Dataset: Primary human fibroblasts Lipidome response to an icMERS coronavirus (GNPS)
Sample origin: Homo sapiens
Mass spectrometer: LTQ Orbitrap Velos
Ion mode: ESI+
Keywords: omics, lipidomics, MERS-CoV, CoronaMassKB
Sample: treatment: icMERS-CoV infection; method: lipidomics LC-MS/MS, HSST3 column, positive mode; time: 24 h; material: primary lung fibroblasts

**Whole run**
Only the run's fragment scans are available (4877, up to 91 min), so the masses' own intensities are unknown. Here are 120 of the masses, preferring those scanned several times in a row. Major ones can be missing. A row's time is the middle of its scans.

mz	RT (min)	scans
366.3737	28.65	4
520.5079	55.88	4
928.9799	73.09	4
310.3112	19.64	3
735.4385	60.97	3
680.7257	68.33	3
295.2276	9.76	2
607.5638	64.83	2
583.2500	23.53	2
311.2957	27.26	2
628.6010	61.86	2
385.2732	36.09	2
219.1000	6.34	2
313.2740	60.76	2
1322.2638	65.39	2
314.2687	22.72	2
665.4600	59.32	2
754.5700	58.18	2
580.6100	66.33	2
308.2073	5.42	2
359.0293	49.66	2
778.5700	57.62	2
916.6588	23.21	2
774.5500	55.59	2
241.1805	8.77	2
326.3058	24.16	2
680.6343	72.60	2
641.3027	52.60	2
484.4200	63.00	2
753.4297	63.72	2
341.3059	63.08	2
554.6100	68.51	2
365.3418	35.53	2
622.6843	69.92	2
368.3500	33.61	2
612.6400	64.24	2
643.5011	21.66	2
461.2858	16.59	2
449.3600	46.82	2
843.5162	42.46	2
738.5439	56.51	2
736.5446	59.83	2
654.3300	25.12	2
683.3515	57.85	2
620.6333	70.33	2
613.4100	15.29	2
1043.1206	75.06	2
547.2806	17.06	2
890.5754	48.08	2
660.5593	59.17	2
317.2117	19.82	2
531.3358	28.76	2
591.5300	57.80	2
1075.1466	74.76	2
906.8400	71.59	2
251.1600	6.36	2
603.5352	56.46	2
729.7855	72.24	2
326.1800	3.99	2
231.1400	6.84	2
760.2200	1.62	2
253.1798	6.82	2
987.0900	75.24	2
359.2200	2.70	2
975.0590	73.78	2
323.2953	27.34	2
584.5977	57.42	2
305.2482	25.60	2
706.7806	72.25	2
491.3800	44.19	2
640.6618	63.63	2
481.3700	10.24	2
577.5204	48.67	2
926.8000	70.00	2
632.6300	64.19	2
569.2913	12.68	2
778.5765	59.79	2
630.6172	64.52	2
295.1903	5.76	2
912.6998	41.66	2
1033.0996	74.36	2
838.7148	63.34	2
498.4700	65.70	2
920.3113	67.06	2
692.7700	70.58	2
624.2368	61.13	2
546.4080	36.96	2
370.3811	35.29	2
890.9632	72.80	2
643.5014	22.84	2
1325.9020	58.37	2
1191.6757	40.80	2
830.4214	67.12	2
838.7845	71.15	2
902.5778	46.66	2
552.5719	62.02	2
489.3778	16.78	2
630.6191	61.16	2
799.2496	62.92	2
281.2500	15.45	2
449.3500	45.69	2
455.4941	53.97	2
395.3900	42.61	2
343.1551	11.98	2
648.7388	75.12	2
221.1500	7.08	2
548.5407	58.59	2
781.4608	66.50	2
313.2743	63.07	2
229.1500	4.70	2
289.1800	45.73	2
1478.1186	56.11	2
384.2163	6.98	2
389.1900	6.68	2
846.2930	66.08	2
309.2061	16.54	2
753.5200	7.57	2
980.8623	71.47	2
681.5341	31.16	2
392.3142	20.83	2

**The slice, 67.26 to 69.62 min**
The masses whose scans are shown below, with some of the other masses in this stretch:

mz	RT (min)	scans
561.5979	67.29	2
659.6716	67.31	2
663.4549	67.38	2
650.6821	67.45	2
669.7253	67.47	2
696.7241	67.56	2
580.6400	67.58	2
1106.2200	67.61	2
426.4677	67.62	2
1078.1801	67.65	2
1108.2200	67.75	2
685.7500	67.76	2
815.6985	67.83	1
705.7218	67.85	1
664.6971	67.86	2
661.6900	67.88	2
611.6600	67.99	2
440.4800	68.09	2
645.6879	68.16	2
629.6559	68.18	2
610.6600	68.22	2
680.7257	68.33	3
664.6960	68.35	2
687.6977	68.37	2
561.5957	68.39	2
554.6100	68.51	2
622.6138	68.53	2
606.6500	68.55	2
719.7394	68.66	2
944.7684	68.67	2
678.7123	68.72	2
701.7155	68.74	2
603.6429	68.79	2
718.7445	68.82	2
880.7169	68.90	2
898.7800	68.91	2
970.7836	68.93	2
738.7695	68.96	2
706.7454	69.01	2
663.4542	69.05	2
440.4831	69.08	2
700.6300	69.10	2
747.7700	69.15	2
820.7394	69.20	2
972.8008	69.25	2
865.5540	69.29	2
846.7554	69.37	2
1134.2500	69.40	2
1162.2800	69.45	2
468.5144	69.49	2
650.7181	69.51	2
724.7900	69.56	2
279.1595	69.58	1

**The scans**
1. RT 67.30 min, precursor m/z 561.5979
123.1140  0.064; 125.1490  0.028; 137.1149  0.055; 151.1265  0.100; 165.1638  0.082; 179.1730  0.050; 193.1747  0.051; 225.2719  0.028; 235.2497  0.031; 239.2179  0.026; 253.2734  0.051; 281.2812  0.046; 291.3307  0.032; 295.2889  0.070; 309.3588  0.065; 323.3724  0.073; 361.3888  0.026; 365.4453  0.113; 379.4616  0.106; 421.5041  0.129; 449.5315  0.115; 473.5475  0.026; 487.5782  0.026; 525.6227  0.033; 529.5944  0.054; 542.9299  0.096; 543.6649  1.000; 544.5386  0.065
Ion formula probably C39H77O+. This ion alone may not settle the call.

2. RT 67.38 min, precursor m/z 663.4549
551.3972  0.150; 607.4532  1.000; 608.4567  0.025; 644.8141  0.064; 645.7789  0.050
The ion is C42H64O4P+. This scan alone may not settle the call. Much of the strong signal is not assigned to this ion.

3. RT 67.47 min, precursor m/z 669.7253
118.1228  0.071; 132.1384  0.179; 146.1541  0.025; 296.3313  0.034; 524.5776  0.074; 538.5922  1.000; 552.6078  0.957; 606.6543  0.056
Reads as inorganic or metal-containing ion. This scan alone may not settle the call.

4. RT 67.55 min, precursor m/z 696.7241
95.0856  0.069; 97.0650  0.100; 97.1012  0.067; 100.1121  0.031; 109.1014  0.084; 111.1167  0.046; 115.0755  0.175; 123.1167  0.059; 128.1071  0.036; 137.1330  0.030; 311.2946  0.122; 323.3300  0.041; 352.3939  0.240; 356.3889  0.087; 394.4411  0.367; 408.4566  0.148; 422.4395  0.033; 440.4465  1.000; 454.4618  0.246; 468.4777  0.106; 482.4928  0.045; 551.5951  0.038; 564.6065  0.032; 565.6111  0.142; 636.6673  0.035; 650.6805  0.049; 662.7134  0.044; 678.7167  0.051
Small ions: 123.1167 C9H15+, 109.1014 C8H13+, 97.1012 C7H13+, 95.0856 C7H11+. Candidate ion formulas, none certain: C45H94NO3+ 0.76. The first would be C45H93NO3 as [M+H]+.

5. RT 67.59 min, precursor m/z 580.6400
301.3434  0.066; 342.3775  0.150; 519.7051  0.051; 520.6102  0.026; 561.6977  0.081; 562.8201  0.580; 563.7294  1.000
The ion is C39H82NO+. This scan alone may not settle the call.

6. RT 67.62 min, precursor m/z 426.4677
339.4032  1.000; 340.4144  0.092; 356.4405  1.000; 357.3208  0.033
The ion is C28H60NO+. This scan alone may not settle the call.

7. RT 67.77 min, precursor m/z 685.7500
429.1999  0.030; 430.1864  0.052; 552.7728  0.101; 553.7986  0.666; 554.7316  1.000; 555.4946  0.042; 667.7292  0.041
Reads as inorganic or metal-containing ion. This scan alone may not settle the call.

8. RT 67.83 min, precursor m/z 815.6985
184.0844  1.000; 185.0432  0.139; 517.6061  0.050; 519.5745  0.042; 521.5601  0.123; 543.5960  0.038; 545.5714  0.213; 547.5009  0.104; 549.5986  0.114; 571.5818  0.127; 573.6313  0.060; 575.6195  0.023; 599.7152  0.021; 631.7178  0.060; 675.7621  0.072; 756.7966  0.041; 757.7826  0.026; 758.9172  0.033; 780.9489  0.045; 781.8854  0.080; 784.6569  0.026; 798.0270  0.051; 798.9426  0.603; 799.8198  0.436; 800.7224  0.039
Ion formula probably C47H96N2O6P+. This scan alone may not settle the call.

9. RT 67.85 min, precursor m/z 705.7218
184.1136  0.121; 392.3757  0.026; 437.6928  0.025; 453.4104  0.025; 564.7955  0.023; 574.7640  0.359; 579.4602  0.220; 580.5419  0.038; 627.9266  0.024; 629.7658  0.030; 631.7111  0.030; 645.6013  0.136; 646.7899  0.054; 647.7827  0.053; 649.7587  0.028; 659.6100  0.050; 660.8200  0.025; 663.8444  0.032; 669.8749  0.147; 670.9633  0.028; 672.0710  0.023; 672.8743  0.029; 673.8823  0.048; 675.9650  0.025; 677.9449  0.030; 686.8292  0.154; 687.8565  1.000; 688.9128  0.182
Ion formula probably C46H93N2O2+. This ion alone may not settle the call. Much of the strong signal is not assigned to this ion.

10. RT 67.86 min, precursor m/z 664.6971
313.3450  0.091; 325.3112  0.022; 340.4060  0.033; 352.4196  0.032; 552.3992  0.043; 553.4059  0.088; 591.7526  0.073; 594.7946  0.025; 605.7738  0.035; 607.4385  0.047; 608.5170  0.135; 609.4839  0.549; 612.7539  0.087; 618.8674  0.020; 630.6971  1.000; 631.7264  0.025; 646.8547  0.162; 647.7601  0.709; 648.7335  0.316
Ion formula probably C44H90NO2+.

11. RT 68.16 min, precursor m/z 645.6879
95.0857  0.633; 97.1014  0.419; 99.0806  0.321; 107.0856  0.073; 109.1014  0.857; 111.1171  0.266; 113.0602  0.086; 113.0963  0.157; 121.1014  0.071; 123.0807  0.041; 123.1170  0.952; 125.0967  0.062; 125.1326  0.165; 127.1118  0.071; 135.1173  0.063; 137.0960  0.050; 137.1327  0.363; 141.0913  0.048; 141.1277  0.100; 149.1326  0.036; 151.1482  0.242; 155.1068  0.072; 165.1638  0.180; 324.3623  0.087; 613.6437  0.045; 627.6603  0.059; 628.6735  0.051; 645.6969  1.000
Fragments: 123.1170 C9H15+, 109.1014 C8H13+, 95.0857 C7H11+. Ion formula probably C45H89O+.

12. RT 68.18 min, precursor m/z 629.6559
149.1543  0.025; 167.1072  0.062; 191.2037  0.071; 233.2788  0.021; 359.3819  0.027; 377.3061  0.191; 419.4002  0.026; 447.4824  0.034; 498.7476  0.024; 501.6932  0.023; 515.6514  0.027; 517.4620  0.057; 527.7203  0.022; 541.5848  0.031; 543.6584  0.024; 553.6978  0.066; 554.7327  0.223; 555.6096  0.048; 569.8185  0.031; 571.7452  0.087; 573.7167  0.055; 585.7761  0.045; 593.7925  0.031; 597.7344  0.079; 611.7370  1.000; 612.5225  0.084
Ion formula probably C44H85O+. This scan alone may not settle the call.

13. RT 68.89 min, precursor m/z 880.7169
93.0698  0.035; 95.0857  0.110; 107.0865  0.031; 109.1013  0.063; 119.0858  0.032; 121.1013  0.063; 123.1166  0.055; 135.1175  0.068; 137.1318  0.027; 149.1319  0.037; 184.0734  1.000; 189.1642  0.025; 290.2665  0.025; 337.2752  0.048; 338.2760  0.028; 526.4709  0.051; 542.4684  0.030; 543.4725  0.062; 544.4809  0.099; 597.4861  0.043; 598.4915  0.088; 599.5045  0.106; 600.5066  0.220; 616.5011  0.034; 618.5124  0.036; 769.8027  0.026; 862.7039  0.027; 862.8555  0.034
Assigned ions: 184.0734 C5H15NO4P+, 95.0857 C7H11+. Level 3: PC O-44:4 | C52H98NO7P | [M+H]+.

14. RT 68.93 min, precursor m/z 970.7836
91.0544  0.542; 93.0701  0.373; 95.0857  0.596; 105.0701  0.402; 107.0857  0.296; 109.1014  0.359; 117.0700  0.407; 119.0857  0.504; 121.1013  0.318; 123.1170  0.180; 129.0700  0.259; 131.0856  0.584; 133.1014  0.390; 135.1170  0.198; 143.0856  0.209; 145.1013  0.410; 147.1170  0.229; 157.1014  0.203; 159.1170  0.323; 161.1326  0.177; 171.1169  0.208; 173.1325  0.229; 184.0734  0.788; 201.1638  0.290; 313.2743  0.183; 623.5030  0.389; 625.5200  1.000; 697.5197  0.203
Level 3: TG 60:11 | C63H100O6 | [M+NH4]+.

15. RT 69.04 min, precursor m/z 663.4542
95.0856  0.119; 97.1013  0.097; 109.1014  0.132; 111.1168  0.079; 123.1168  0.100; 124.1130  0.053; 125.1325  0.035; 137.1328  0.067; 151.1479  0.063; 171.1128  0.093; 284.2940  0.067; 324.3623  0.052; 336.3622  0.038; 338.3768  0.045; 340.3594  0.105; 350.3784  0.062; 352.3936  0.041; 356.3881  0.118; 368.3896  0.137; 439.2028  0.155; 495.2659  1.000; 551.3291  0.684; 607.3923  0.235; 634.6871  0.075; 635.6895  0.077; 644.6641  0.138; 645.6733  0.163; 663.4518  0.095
C42H64O4P+; most likely C42H63O4P as [M+H]+. No structure assigned.
Possible structures for C42H63O4P [M+H]+ (probability): Tris(2,4-di-tert-butylphenyl)phosphate, CC(C)(C)c1ccc(OP(=O)(Oc2ccc(C(C)(C)C)cc2C(C)(C)C)Oc2ccc(C(C)(C)C)cc2C(C)(C)C)c(C(C)(C)C)c1: 0.43 | tris(2,6-ditert-butylphenyl) phosphate, CC(C)(C)c1cccc(C(C)(C)C)c1OP(=O)(Oc1c(C(C)(C)C)cccc1C(C)(C)C)Oc1c(C(C)(C)C)cccc1C(C)(C)C: 0.05 | tris(2,5-ditert-butylphenyl) phosphate, CC(C)(C)c1ccc(C(C)(C)C)c(OP(=O)(Oc2cc(C(C)(C)C)ccc2C(C)(C)C)Oc2cc(C(C)(C)C)ccc2C(C)(C)C)c1: 0.04 | tris(2,3-ditert-butylphenyl) phosphate, CC(C)(C)c1cccc(OP(=O)(Oc2cccc(C(C)(C)C)c2C(C)(C)C)Oc2cccc(C(C)(C)C)c2C(C)(C)C)c1C(C)(C)C: 0.04 | other: 0.44

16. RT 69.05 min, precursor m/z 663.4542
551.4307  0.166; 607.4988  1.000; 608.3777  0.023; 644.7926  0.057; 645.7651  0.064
The ion is C42H64O4P+. This scan alone may not settle the call. Much of the strong signal is not assigned to this ion.

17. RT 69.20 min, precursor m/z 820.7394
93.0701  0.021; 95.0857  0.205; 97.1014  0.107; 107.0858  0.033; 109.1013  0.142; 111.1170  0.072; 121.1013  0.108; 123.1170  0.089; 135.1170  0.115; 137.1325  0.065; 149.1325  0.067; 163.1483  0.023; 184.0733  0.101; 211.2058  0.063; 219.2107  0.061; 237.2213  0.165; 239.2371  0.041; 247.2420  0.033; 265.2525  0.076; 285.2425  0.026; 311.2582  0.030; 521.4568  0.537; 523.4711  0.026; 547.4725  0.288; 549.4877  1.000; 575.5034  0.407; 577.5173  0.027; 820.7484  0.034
triacylglycerol; TG 48:2; C51H94O6; [M+NH4]+. Only the total of carbons and double bonds is known.

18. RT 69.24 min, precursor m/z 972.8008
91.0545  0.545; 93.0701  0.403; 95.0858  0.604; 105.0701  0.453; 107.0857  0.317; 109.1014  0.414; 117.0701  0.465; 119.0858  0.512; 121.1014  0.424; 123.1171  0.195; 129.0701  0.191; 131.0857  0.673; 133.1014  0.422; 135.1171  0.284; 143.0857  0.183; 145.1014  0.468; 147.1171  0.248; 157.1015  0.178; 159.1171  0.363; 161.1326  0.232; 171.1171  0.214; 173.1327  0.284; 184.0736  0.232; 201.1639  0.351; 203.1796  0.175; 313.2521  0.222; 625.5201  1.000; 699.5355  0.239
[M+NH4]+ of TG 60:10, C63H102O6 (rule-based lipid annotation).

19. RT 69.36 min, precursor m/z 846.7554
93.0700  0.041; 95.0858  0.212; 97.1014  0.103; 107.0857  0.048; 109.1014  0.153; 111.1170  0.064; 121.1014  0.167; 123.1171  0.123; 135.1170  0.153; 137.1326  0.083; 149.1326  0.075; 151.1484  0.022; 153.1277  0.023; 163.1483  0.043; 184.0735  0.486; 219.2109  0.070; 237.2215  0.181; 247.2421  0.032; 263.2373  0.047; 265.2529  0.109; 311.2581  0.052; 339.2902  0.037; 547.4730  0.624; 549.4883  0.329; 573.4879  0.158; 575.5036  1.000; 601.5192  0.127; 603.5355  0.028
Assigned product ions: 575.5036 C37H67O4+, 549.4883 C35H65O4+, 547.4730 C35H63O4+, 237.2215 C16H29O+, 121.1014 C9H13+, 95.0858 C7H11+. triacylglycerol; TG 50:3; C53H96O6; [M+NH4]+.

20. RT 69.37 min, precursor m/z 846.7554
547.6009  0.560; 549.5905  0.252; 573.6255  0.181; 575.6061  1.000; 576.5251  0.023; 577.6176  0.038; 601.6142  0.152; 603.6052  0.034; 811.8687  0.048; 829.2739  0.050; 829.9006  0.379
The ion is C53H100NO6+. This scan alone may not settle the call.

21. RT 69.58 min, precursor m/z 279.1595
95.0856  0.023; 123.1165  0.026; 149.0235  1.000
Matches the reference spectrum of Dibutyl phthalate. Formula C16H22O4, ion [M+H]+, structure CCCCOC(=O)c1ccccc1C(=O)OCCCC. Stereochemistry is not determined.

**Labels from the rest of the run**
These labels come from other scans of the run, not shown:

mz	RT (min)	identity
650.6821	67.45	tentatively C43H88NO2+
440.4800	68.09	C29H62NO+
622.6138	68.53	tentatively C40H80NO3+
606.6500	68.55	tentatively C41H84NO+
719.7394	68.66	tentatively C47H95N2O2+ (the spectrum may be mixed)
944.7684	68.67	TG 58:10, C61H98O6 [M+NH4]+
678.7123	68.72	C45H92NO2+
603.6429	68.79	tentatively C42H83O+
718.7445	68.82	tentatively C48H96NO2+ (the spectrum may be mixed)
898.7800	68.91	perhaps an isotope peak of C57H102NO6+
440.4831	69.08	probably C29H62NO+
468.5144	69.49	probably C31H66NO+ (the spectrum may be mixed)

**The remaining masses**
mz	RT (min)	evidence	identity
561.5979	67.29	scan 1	tentatively C39H77O+
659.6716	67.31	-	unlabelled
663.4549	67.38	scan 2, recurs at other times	probably C42H64O4P+ (the spectrum may be mixed) (perhaps background, or a peak's tail)
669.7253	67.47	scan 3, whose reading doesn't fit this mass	unlabelled
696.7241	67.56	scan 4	unlabelled
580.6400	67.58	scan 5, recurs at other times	probably C39H82NO+ (perhaps background, or a peak's tail)
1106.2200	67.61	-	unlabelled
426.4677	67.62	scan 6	probably C28H60NO+
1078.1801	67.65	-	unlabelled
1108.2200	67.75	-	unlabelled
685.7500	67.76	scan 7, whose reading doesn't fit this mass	unlabelled
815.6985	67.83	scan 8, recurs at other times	tentatively C47H96N2O6P+ (perhaps background, or a peak's tail)
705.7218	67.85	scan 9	tentatively C46H93N2O2+ (the spectrum may be mixed)
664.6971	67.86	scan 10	tentatively C44H90NO2+
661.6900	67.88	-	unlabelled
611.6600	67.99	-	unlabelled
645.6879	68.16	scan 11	tentatively C45H89O+
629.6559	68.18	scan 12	tentatively C44H85O+
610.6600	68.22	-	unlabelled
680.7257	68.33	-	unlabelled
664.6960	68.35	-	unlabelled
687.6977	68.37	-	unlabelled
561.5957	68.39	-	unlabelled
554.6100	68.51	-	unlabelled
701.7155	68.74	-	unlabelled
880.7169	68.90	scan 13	PC O-44:4, C52H98NO7P [M+H]+
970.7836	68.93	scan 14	TG 60:11, C63H100O6 [M+NH4]+
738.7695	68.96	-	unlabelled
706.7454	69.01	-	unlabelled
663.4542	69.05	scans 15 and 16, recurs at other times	probably C42H63O4P [M+H]+ (perhaps background, or a peak's tail)
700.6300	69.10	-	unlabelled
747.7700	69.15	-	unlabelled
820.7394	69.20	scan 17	TG 48:2, C51H94O6 [M+NH4]+
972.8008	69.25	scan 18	TG 60:10, C63H102O6 [M+NH4]+
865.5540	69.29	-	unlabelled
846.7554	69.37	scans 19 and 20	TG 50:3, C53H96O6 [M+NH4]+
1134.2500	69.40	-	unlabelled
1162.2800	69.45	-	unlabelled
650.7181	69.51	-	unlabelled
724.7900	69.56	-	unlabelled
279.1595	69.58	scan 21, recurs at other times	putatively Dibutyl phthalate or an isomer, C16H22O4 [M+H]+, usually a lab contaminant (perhaps background, or a peak's tail)